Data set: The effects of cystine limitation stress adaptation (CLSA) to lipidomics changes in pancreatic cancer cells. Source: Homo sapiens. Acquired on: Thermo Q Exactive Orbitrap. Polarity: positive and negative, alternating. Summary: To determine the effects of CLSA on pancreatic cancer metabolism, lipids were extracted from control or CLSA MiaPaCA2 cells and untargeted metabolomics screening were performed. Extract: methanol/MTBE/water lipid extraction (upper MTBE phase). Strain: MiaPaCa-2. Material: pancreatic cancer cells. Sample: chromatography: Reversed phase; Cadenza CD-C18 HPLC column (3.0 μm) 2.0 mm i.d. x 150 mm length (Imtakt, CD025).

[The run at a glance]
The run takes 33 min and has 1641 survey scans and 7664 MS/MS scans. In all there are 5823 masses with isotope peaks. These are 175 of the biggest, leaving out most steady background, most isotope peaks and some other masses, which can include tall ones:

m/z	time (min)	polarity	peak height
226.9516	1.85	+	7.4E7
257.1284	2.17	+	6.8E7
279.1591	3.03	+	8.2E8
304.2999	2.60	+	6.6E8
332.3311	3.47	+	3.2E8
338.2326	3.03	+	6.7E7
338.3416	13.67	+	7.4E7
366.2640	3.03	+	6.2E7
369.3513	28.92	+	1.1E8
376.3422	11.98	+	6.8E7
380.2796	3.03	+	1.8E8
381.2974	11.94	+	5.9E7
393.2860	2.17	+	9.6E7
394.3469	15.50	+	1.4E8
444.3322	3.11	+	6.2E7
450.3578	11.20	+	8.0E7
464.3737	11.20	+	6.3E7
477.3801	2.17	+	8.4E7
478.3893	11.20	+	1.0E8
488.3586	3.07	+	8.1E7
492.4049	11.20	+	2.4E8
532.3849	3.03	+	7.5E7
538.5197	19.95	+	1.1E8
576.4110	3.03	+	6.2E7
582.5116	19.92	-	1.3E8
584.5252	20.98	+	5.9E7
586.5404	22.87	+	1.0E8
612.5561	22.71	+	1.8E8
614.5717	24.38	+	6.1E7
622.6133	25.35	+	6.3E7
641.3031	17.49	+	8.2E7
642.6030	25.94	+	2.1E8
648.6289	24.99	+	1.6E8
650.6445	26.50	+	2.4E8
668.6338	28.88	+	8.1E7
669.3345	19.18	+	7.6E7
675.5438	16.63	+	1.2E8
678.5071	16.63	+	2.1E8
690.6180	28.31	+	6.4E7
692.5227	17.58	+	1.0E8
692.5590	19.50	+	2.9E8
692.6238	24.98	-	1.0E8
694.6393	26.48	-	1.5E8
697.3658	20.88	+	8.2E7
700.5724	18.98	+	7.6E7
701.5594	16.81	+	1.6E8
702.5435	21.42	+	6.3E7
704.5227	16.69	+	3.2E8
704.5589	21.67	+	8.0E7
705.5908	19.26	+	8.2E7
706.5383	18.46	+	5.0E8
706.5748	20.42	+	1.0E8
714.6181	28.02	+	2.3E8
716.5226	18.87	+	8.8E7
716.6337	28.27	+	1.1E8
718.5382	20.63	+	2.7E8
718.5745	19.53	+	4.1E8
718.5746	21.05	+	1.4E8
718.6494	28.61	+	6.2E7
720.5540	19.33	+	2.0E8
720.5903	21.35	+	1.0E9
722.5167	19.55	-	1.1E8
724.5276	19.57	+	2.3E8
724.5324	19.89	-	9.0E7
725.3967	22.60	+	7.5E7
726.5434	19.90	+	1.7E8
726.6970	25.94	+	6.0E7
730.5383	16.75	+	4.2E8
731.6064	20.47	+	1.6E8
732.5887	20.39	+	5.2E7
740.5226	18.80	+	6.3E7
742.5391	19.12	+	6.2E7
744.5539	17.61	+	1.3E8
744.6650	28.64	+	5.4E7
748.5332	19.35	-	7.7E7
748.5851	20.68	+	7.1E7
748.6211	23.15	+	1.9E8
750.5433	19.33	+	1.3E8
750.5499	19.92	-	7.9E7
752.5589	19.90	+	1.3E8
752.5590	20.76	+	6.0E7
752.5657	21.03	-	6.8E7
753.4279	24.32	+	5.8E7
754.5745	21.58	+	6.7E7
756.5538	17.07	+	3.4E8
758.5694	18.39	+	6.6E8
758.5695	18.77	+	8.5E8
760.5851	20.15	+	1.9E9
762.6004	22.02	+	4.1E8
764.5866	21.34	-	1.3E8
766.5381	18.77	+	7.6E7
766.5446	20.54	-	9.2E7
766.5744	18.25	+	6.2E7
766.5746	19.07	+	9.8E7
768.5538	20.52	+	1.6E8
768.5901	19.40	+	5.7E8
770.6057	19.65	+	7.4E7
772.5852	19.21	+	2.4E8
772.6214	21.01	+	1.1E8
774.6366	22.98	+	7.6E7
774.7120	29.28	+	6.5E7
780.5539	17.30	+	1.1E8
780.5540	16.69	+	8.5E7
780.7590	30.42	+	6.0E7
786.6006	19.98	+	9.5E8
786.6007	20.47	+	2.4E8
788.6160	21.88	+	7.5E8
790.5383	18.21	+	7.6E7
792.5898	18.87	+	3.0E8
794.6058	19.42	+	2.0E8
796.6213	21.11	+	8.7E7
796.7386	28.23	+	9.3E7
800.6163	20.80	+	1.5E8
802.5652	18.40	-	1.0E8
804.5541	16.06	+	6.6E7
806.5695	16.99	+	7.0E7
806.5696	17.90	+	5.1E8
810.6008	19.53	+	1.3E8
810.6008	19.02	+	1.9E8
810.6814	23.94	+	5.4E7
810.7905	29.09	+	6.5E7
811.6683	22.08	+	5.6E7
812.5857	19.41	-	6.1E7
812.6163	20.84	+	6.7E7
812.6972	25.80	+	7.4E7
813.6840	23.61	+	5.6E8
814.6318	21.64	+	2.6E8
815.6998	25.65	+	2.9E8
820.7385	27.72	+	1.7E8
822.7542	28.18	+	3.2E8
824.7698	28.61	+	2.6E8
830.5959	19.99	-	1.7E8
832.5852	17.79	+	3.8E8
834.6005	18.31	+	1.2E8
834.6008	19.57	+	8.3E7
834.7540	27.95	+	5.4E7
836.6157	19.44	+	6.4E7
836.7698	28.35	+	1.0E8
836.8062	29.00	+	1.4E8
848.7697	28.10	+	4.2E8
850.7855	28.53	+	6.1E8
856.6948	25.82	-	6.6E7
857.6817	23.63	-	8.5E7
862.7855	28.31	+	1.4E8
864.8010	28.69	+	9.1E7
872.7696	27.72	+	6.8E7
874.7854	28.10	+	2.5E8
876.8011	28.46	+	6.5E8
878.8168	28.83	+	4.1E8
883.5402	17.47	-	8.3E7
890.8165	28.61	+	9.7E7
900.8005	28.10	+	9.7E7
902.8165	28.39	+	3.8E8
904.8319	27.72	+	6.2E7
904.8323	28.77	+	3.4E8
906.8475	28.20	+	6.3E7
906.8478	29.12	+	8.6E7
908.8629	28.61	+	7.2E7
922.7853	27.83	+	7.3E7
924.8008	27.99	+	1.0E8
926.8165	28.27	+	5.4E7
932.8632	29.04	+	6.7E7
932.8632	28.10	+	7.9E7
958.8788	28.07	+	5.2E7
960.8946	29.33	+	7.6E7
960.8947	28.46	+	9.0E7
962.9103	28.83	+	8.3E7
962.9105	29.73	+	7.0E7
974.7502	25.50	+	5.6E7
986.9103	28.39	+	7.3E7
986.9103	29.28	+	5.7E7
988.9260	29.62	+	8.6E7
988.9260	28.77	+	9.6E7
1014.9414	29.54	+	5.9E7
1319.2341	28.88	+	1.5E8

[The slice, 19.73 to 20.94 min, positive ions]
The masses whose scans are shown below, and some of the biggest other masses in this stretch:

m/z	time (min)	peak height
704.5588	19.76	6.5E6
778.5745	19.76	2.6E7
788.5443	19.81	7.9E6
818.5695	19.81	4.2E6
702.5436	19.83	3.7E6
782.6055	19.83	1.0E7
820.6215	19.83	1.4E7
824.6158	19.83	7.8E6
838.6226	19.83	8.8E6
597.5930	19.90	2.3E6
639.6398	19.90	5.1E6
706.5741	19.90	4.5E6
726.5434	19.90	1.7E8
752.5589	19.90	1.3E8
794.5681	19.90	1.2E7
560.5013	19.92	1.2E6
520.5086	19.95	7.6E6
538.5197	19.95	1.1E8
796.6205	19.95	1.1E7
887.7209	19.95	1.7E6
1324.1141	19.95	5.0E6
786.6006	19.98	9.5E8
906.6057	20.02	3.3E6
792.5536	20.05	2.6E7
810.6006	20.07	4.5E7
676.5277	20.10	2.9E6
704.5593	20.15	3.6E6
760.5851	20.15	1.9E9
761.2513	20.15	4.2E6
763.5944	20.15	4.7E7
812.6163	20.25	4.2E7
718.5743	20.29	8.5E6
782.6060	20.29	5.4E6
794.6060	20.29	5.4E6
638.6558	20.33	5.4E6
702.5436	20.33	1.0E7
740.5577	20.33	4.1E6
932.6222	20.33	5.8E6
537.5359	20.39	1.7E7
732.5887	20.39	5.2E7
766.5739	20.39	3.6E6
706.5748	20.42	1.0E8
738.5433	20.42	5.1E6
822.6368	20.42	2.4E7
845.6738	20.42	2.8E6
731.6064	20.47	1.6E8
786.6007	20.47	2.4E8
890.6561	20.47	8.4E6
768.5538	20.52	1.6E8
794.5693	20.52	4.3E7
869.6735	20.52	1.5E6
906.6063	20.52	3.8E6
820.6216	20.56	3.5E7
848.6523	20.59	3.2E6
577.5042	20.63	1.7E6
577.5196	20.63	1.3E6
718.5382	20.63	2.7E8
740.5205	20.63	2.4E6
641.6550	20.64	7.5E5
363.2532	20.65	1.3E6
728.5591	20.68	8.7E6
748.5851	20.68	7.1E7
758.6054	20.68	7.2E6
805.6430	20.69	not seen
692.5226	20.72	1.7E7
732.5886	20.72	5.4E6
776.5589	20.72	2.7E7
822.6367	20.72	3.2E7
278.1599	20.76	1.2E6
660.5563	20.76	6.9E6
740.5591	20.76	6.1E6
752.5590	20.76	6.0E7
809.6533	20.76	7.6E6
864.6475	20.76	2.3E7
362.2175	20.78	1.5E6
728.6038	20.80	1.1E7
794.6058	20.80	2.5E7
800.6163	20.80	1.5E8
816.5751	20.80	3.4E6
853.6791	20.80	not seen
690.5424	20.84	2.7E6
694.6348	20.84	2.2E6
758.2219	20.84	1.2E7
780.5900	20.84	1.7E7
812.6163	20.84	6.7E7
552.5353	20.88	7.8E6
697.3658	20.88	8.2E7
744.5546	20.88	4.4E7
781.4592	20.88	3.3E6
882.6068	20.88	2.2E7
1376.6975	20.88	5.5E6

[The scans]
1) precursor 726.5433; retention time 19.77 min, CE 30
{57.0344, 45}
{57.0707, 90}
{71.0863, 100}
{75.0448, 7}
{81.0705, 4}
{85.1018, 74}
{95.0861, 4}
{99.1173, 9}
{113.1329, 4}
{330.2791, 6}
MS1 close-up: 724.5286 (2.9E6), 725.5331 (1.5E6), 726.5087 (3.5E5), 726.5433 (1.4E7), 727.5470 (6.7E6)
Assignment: Ion formula probably C41H77NO7P+. Estimated probability 0.82. Likely class: Glycerophospholipids.
Fragment ions: 57.0344: C3H5O+; 57.0707: C4H9+; 71.0863: C5H11+; 75.0448: C3H7O2+; 81.0705: C6H9+; 85.1018: C6H13+; 95.0861: C7H11+; 99.1173: C7H15+; 113.1329: C8H17+; 330.2791: C22H36NO+

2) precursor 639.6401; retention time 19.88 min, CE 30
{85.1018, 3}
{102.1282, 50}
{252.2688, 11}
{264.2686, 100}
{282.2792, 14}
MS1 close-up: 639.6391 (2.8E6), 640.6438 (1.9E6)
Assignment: A weak lead: Cer 40:1;O2, C40H79NO3, [M+NH4]+. Estimated probability 0.52.
Fragment ions: 102.1282: C6H16N+; 252.2688: C17H34N+; 264.2686: C18H34N+; 282.2792: C18H36NO+

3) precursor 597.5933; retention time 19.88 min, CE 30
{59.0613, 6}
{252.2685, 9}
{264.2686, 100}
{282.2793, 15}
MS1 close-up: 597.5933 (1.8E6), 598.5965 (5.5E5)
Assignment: A weak lead: Cer 37:1;O2, C37H73NO3, [M+NH4]+. Estimated probability 0.52.
Fragment ions: 59.0613: C2H7N2+; 252.2685: C17H34N+; 264.2686: C18H34N+; 282.2793: C18H36NO+

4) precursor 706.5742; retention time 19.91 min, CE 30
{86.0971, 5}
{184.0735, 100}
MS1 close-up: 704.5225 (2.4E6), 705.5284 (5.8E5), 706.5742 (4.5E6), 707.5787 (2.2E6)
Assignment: Ion C39H81NO7P+, likely [M+H]+ of C39H80NO7P; structure open. Estimated probability 0.89. Likely class: Glycerophospholipids.
Fragment ions: 86.0971: C5H12N+; 184.0735: C5H15NO4P+

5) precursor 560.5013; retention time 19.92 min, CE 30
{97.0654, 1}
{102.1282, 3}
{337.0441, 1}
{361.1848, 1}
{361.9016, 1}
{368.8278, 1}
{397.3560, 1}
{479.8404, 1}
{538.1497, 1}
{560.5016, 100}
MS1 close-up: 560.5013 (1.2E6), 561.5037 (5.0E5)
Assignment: Ion formula C34H67NNaO3+; adduct and structure open. This ion alone may not settle the call.

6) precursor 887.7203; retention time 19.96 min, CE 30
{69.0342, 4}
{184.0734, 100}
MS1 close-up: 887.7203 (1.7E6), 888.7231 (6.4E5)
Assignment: Ion C50H100N2O8P+, likely [M+NH4]+ of C50H96NO8P; structure open. Estimated probability 0.81. Likely class: Glycerophospholipids.
Fragment ions: 69.0342: C4H5O+; 184.0734: C5H15NO4P+

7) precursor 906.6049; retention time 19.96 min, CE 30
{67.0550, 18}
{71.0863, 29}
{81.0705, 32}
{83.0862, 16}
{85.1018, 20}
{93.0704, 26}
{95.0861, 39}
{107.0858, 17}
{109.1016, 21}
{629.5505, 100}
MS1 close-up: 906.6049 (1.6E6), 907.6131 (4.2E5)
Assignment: Lipid: PI 38:3 (C47H85O13P, [M+NH4]+). Sum composition; the individual chains are not resolved.
Fragment ions: 67.0550: C5H7+; 71.0863: C5H11+; 81.0705: C6H9+; 83.0862: C6H11+; 85.1018: C6H13+; 93.0704: C7H9+; 95.0861: C7H11+; 107.0858: C8H11+; 109.1016: C8H13+; 629.5505: C41H73O4+

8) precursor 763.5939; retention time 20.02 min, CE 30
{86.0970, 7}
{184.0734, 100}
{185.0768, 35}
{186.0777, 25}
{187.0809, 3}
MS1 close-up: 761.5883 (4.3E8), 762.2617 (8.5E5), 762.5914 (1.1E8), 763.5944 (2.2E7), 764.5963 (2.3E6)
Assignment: Ion formula probably C41H84N2O8P+. Estimated probability 0.68.
Fragment ions: 86.0970: C5H12N+; 184.0734: C5H15NO4P+

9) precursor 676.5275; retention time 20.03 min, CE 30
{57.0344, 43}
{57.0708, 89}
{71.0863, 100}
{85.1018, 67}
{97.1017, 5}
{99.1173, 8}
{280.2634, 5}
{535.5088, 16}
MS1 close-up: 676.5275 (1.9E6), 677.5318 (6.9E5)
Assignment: Ion formula probably C37H75NO7P+. Estimated probability 0.80. Likely class: Glycerophospholipids.
Fragment ions: 57.0344: C3H5O+; 57.0708: C4H9+; 71.0863: C5H11+; 85.1018: C6H13+; 97.1017: C7H13+; 99.1173: C7H15+; 280.2634: C18H34NO+; 535.5088: C35H67O3+

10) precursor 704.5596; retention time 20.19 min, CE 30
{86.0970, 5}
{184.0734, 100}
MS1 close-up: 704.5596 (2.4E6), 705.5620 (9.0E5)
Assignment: Probably PC O-31:1, C39H78NO7P, as [M+H]+. Estimated probability 0.88.
Fragment ions: 86.0970: C5H12N+; 184.0734: C5H15NO4P+

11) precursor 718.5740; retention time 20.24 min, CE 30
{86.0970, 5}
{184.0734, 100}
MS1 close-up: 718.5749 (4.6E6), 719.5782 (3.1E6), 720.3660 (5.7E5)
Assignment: Lipid: PC O-32:1 (C40H80NO7P, [M+H]+).
Fragment ions: 86.0970: C5H12N+; 184.0734: C5H15NO4P+

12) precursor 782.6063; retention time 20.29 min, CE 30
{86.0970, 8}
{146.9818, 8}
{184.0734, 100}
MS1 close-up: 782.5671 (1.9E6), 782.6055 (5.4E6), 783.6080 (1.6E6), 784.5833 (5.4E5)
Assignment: Ion formula probably C45H85NO7P+.
Fragment ions: 86.0970: C5H12N+; 184.0734: C5H15NO4P+

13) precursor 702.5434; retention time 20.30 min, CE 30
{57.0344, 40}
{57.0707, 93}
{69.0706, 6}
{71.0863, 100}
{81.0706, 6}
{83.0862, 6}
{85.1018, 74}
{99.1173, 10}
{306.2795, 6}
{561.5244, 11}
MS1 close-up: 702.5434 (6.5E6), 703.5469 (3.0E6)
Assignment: Ion formula probably C39H77NO7P+. Estimated probability 0.82. Likely class: Glycerophospholipids.
Fragment ions: 57.0344: C3H5O+; 57.0707: C4H9+; 69.0706: C5H9+; 71.0863: C5H11+; 81.0706: C6H9+; 83.0862: C6H11+; 85.1018: C6H13+; 99.1173: C7H15+; 306.2795: C20H36NO+; 561.5244: C37H69O3+

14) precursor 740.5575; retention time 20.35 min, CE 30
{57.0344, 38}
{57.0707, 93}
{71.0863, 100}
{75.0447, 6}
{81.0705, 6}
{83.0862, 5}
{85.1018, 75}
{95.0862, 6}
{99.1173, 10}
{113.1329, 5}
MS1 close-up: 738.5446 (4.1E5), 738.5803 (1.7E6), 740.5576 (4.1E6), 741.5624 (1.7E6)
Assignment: Appears at about the same time as scan 11, and together they fit one molecule, C40H80NO7P, as [M+H]+ there and [M+Na]+ here. Without that clue: Ion formula probably C42H79NO7P+. Estimated probability 0.53.
Fragment ions: 57.0344: C3H5O+; 57.0707: C4H9+; 71.0863: C5H11+; 75.0447: C3H7O2+; 81.0705: C6H9+; 83.0862: C6H11+; 85.1018: C6H13+; 95.0862: C7H11+; 99.1173: C7H15+; 113.1329: C8H17+

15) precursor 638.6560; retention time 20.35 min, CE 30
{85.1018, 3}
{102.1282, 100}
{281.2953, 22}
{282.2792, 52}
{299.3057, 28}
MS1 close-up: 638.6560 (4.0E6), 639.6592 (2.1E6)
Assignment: By mass alone: 102.1282 C6H16N+. Ranked ion formulas (unconfirmed): C40H84N3O2+ 0.43. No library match.

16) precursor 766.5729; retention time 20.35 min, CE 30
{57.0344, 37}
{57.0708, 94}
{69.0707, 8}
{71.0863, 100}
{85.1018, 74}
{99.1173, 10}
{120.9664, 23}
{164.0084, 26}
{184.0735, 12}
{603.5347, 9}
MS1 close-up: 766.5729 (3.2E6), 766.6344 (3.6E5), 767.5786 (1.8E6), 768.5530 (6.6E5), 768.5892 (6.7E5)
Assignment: By mass alone: 99.1173 C7H15+, 85.1018 C6H13+, 71.0863 C5H11+, 69.0707 C5H9+. Formula: undetermined. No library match.

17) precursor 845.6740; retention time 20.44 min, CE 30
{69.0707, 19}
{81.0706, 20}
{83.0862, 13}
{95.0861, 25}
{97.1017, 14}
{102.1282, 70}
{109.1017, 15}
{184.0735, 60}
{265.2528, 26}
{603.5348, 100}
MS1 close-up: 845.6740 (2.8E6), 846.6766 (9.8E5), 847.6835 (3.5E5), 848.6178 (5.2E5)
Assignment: Probably PE 42:2, C47H90NO8P, as [M+NH4]+. Estimated probability 0.77.
Fragment ions: 69.0707: C5H9+; 81.0706: C6H9+; 83.0862: C6H11+; 95.0861: C7H11+; 97.1017: C7H13+; 102.1282: C6H16N+; 109.1017: C8H13+; 184.0735: C5H15NO4P+; 265.2528: C18H33O+; 603.5348: C39H71O4+

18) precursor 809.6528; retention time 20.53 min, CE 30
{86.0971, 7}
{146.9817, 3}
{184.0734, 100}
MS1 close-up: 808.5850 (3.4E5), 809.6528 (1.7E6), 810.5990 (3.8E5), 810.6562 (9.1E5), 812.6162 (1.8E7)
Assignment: Ion C47H90N2O6P+, likely [M+H]+ of C47H89N2O6P; structure open. A better scan would help confirm this. Estimated probability 0.77.
Fragment ions: 86.0971: C5H12N+; 184.0734: C5H15NO4P+

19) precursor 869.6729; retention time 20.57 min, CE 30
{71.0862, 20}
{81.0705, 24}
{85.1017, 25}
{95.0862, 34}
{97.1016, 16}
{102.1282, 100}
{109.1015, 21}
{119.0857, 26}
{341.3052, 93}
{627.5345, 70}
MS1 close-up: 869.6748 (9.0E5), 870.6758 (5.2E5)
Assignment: A weak lead: PE 44:4, C49H90NO8P, [M+NH4]+. Estimated probability 0.51.
Fragment ions: 71.0862: C5H11+; 81.0705: C6H9+; 85.1017: C6H13+; 95.0862: C7H11+; 97.1016: C7H13+; 102.1282: C6H16N+; 109.1015: C8H13+; 119.0857: C9H11+; 341.3052: C21H41O3+; 627.5345: C41H71O4+

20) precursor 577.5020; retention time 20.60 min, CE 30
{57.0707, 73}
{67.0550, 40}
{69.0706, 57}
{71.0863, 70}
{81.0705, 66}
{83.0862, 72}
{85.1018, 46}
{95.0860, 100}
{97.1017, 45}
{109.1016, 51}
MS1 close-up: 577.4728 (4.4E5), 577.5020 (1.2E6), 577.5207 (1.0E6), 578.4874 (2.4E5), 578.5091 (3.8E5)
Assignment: By mass alone: 109.1016 C8H13+, 97.1017 C7H13+, 95.0860 C7H11+, 85.1018 C6H13+, 83.0862 C6H11+, 81.0705 C6H9+, 71.0863 C5H11+, 69.0706 C5H9+, 67.0550 C5H7+. Formula: undetermined. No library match. The spectrum may be mixed.

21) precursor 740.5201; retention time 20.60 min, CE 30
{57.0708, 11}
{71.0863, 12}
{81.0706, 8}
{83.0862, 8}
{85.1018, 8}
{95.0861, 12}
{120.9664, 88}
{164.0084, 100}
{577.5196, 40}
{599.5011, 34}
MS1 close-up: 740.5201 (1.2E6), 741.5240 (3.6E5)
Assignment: Ion C39H76NNaO8P+, likely [M+Na]+ of C39H76NO8P; structure open. Estimated probability 0.88. Likely class: Glycerophospholipids.
Fragment ions: 57.0708: C4H9+; 71.0863: C5H11+; 81.0706: C6H9+; 83.0862: C6H11+; 85.1018: C6H13+; 95.0861: C7H11+; 164.0084: C2H8NNaO4P+; 599.5011: C37H68NaO4+

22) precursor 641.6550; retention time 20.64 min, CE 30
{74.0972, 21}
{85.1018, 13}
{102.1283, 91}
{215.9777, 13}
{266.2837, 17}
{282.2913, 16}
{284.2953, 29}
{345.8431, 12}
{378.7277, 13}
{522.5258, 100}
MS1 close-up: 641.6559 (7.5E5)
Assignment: By mass alone: 102.1283 C6H16N+, 85.1018 C6H13+, 74.0972 C4H12N+. Ranked ion formulas (unconfirmed): C40H85N2O3+ 0.14. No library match.

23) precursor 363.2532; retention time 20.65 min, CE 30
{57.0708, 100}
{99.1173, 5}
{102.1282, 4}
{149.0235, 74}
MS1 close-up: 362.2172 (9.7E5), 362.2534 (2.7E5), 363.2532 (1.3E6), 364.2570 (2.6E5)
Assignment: Tentatively Diheptyl phthalate, CCCCCCCOC(=O)c1ccccc1C(=O)OCCCCCCC or a related isomer (C22H34O4, [M+H]+). Estimated probability 0.65. Likely class: Benzene and substituted derivatives.
Fragment ions: 57.0708: C4H9+; 99.1173: C7H15+; 149.0235: C8H5O3+

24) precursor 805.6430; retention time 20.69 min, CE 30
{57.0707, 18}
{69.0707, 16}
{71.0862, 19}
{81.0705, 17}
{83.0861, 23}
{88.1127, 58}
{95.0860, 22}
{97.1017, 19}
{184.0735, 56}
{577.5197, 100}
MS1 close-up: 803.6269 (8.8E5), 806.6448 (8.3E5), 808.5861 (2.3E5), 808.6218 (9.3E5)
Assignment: Probably PE 39:1, C44H86NO8P, as [M+NH4]+. Estimated probability 0.90.
Fragment ions: 57.0707: C4H9+; 69.0707: C5H9+; 71.0862: C5H11+; 81.0705: C6H9+; 83.0861: C6H11+; 88.1127: C5H14N+; 95.0860: C7H11+; 97.1017: C7H13+; 184.0735: C5H15NO4P+; 577.5197: C37H69O4+

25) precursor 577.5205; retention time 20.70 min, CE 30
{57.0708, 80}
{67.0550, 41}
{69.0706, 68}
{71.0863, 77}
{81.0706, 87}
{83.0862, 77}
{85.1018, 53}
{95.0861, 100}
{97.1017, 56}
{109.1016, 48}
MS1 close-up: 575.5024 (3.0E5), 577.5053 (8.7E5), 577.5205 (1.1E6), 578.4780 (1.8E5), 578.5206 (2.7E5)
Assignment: Appears at about the same time as scan 21, whose fragments include this mass, so it may be a piece broken off in the ion source. Without that clue: Ion formula C37H69O4+; adduct and structure open. Estimated probability 1.00. Likely class: Glycerolipids.
Fragment ions: 57.0708: C4H9+; 67.0550: C5H7+; 69.0706: C5H9+; 71.0863: C5H11+; 81.0706: C6H9+; 83.0862: C6H11+; 85.1018: C6H13+; 95.0861: C7H11+; 97.1017: C7H13+; 109.1016: C8H13+

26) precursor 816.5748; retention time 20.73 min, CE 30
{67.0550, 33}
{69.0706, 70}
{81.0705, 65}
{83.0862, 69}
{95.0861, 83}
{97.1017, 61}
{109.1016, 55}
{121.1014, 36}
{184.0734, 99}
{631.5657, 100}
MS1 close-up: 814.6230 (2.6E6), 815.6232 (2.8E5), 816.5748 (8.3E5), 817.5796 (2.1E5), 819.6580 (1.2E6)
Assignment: Ion C44H83NO10P+, likely [M+H]+ of C44H82NO10P; structure open. Estimated probability 0.95. Likely class: Glycerophospholipids.
Fragment ions: 67.0550: C5H7+; 69.0706: C5H9+; 81.0705: C6H9+; 83.0862: C6H11+; 95.0861: C7H11+; 97.1017: C7H13+; 109.1016: C8H13+; 121.1014: C9H13+; 184.0734: C5H15NO4P+; 631.5657: C41H75O4+

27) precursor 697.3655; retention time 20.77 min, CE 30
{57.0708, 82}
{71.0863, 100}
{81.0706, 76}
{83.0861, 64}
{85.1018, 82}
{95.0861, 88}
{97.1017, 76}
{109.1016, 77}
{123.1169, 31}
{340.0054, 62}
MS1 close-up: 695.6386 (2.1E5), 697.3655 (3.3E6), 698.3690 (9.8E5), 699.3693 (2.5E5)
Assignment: By mass alone: 123.1169 C9H15+, 109.1016 C8H13+, 97.1017 C7H13+, 95.0861 C7H11+, 85.1018 C6H13+, 83.0861 C6H11+, 81.0706 C6H9+, 71.0863 C5H11+. Formula: undetermined. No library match.

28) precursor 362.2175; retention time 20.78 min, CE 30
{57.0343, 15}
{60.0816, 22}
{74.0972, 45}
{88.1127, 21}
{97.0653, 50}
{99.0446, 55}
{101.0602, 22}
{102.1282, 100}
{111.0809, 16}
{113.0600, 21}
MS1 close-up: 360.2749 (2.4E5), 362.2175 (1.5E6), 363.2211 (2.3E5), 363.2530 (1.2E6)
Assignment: Ion formula probably C17H32NO7+. Estimated probability 0.88.
Fragment ions: 57.0343: C3H5O+; 97.0653: C6H9O+; 99.0446: C5H7O2+; 101.0602: C5H9O2+; 111.0809: C7H11O+; 113.0600: C6H9O2+

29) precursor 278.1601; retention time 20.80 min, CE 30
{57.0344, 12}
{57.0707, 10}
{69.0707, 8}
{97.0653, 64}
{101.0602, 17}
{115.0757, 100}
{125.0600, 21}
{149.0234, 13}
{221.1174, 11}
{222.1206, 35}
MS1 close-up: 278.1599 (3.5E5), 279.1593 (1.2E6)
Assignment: Ion C12H24NO6+, likely [M+NH4]+ of C12H20O6; structure open. Estimated probability 0.80.
Fragment ions: 57.0344: C3H5O+; 57.0707: C4H9+; 69.0707: C5H9+; 97.0653: C6H9O+; 101.0602: C5H9O2+; 115.0757: C6H11O2+; 125.0600: C7H9O2+; 149.0234: C8H5O3+

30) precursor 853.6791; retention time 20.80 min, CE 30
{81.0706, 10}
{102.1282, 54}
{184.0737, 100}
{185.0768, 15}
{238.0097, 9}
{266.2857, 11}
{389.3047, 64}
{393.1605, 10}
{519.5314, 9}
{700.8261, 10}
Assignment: Ion formula probably C49H94N2O7P+.
Fragment ions: 81.0706: C6H9+; 102.1282: C6H16N+; 184.0737: C5H15NO4P+; 266.2857: C18H36N+; 389.3047: C25H41O3+

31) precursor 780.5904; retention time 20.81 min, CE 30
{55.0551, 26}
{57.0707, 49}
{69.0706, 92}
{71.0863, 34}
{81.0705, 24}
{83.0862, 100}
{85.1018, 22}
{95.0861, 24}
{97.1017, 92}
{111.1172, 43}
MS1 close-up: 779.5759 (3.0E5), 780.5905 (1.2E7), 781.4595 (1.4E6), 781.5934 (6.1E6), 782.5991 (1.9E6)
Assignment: Ion formula probably C45H83NO7P+. Estimated probability 0.86.
Fragment ions: 55.0551: C4H7+; 57.0707: C4H9+; 69.0706: C5H9+; 71.0863: C5H11+; 81.0705: C6H9+; 83.0862: C6H11+; 85.1018: C6H13+; 95.0861: C7H11+; 97.1017: C7H13+; 111.1172: C8H15+

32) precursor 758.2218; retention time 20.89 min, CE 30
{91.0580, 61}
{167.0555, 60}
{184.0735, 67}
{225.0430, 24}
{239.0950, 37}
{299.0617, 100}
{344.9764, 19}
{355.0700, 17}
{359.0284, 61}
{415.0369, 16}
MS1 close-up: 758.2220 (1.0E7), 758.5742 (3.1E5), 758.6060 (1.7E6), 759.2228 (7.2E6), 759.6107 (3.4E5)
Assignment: Likely siloxane background ion. Estimated probability 0.95.

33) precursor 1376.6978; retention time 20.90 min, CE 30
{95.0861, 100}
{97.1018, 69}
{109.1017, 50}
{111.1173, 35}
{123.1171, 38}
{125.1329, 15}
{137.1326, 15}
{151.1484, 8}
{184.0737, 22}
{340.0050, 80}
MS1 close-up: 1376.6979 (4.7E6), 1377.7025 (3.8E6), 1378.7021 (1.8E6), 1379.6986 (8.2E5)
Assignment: By mass alone: 151.1484 C11H19+, 137.1326 C10H17+, 125.1329 C9H17+, 123.1171 C9H15+, 111.1173 C8H15+, 109.1017 C8H13+, 97.1018 C7H13+, 95.0861 C7H11+. Formula: undetermined. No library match.

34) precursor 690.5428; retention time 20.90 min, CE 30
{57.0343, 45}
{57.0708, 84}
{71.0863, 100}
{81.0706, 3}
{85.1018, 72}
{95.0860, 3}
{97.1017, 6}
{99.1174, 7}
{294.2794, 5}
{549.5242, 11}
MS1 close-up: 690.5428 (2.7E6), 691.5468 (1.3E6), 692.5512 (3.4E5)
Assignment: Ion formula probably C38H77NO7P+. Estimated probability 0.82. Likely class: Glycerophospholipids.
Fragment ions: 57.0343: C3H5O+; 57.0708: C4H9+; 71.0863: C5H11+; 85.1018: C6H13+; 97.1017: C7H13+; 99.1174: C7H15+; 294.2794: C19H36NO+; 549.5242: C36H69O3+

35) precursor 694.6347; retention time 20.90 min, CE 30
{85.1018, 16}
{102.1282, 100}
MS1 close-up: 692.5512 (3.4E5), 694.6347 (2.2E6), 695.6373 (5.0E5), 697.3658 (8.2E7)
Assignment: Ion formula probably C43H84NO5+. Estimated probability 0.55.
Fragment ions: 85.1018: C6H13+

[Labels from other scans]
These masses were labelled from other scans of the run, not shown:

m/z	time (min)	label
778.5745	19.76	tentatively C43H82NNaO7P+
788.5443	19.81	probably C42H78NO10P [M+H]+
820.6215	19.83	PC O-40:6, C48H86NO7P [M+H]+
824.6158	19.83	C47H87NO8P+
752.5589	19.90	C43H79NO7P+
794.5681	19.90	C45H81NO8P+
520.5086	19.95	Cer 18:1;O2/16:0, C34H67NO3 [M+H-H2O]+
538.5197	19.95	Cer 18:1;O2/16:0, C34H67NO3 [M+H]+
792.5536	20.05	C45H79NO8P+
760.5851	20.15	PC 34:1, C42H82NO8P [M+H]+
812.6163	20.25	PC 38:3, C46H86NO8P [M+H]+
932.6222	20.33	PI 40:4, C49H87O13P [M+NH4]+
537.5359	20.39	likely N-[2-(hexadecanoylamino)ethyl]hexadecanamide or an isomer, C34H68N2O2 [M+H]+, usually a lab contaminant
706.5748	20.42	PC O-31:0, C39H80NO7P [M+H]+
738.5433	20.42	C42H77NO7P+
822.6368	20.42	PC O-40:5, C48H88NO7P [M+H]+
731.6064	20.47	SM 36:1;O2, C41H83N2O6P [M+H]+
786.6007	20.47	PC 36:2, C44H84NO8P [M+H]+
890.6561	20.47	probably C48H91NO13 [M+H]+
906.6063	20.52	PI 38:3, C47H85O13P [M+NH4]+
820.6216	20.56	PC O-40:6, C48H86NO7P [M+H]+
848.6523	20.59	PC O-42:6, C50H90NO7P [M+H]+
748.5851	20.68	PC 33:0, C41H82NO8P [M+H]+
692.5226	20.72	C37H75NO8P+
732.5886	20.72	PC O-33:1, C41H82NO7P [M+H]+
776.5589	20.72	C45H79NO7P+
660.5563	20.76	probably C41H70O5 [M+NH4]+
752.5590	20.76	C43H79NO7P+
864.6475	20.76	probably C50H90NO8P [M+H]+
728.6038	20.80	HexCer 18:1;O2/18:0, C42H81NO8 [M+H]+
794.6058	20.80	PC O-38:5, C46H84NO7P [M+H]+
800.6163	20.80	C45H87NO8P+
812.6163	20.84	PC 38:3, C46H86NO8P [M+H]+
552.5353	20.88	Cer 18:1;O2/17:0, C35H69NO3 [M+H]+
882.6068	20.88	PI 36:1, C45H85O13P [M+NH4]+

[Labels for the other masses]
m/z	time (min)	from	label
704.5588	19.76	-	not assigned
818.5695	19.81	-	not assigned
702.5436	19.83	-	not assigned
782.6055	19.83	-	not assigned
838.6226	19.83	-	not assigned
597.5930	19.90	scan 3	tentatively Cer 37:1;O2, C37H73NO3 [M+NH4]+
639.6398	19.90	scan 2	tentatively Cer 40:1;O2, C40H79NO3 [M+NH4]+
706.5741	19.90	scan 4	probably C39H80NO7P [M+H]+
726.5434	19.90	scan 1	tentatively C41H77NO7P+
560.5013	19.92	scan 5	probably C34H67NNaO3+
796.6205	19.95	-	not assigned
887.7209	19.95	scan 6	probably C50H96NO8P [M+NH4]+
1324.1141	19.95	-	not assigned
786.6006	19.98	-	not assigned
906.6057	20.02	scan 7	PI 38:3, C47H85O13P [M+NH4]+
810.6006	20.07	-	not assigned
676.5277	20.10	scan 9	tentatively C37H75NO7P+
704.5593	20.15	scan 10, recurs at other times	likely PC O-31:1, C39H78NO7P [M+H]+ (perhaps background, or a peak's tail)
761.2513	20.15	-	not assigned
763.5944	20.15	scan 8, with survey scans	probably an isotope peak of 760.5851, and not the ion that its scan alone suggests
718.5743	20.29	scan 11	PC O-32:1, C40H80NO7P [M+H]+
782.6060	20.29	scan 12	tentatively C45H85NO7P+
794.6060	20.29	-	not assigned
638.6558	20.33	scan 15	not assigned
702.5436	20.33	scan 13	tentatively C39H77NO7P+
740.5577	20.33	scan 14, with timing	tentatively C42H79NO7P+, though it may just be [M+Na]+ of the molecule that gives 718.5743 (PC O-32:1)
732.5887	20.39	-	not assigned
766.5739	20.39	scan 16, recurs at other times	not assigned (perhaps background, or a peak's tail)
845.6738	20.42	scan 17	likely PE 42:2, C47H90NO8P [M+NH4]+
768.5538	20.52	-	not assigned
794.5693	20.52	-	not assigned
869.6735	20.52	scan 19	tentatively PE 44:4, C49H90NO8P [M+NH4]+
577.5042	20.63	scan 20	not assigned
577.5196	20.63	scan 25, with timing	C37H69O4+, probably an in-source fragment of the molecule that gives 740.5205 (C39H76NO8P)
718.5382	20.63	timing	probably [M+H]+ of the molecule that gives 740.5205 (C39H76NO8P)
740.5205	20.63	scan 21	probably C39H76NO8P [M+Na]+
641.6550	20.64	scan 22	not assigned
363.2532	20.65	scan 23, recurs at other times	tentatively Diheptyl phthalate or an isomer, C22H34O4 [M+H]+, usually a lab contaminant (perhaps background, or a peak's tail)
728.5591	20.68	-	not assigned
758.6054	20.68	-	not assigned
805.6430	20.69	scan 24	likely PE 39:1, C44H86NO8P [M+NH4]+ (not in the survey scan, so doubtful)
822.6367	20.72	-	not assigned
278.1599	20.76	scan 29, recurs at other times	probably C12H20O6 [M+NH4]+ (perhaps background, or a peak's tail)
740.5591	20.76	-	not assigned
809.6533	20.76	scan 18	probably C47H89N2O6P [M+H]+
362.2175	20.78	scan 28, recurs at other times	tentatively C17H32NO7+ (perhaps background, or a peak's tail)
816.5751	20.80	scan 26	probably C44H82NO10P [M+H]+
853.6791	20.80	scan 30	tentatively C49H94N2O7P+ (not in the survey scan, so doubtful)
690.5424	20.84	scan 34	tentatively C38H77NO7P+
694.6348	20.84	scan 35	tentatively C43H84NO5+
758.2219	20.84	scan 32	probably a siloxane background ion
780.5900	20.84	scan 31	tentatively C45H83NO7P+
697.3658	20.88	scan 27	not assigned
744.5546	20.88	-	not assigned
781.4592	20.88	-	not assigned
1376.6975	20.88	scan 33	not assigned

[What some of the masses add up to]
- At 20.63 min, 3 masses probably come from one molecule, C39H76NO8P: 740.5205 [M+Na]+, 718.5382 [M+H]+ and 577.5196 fragment.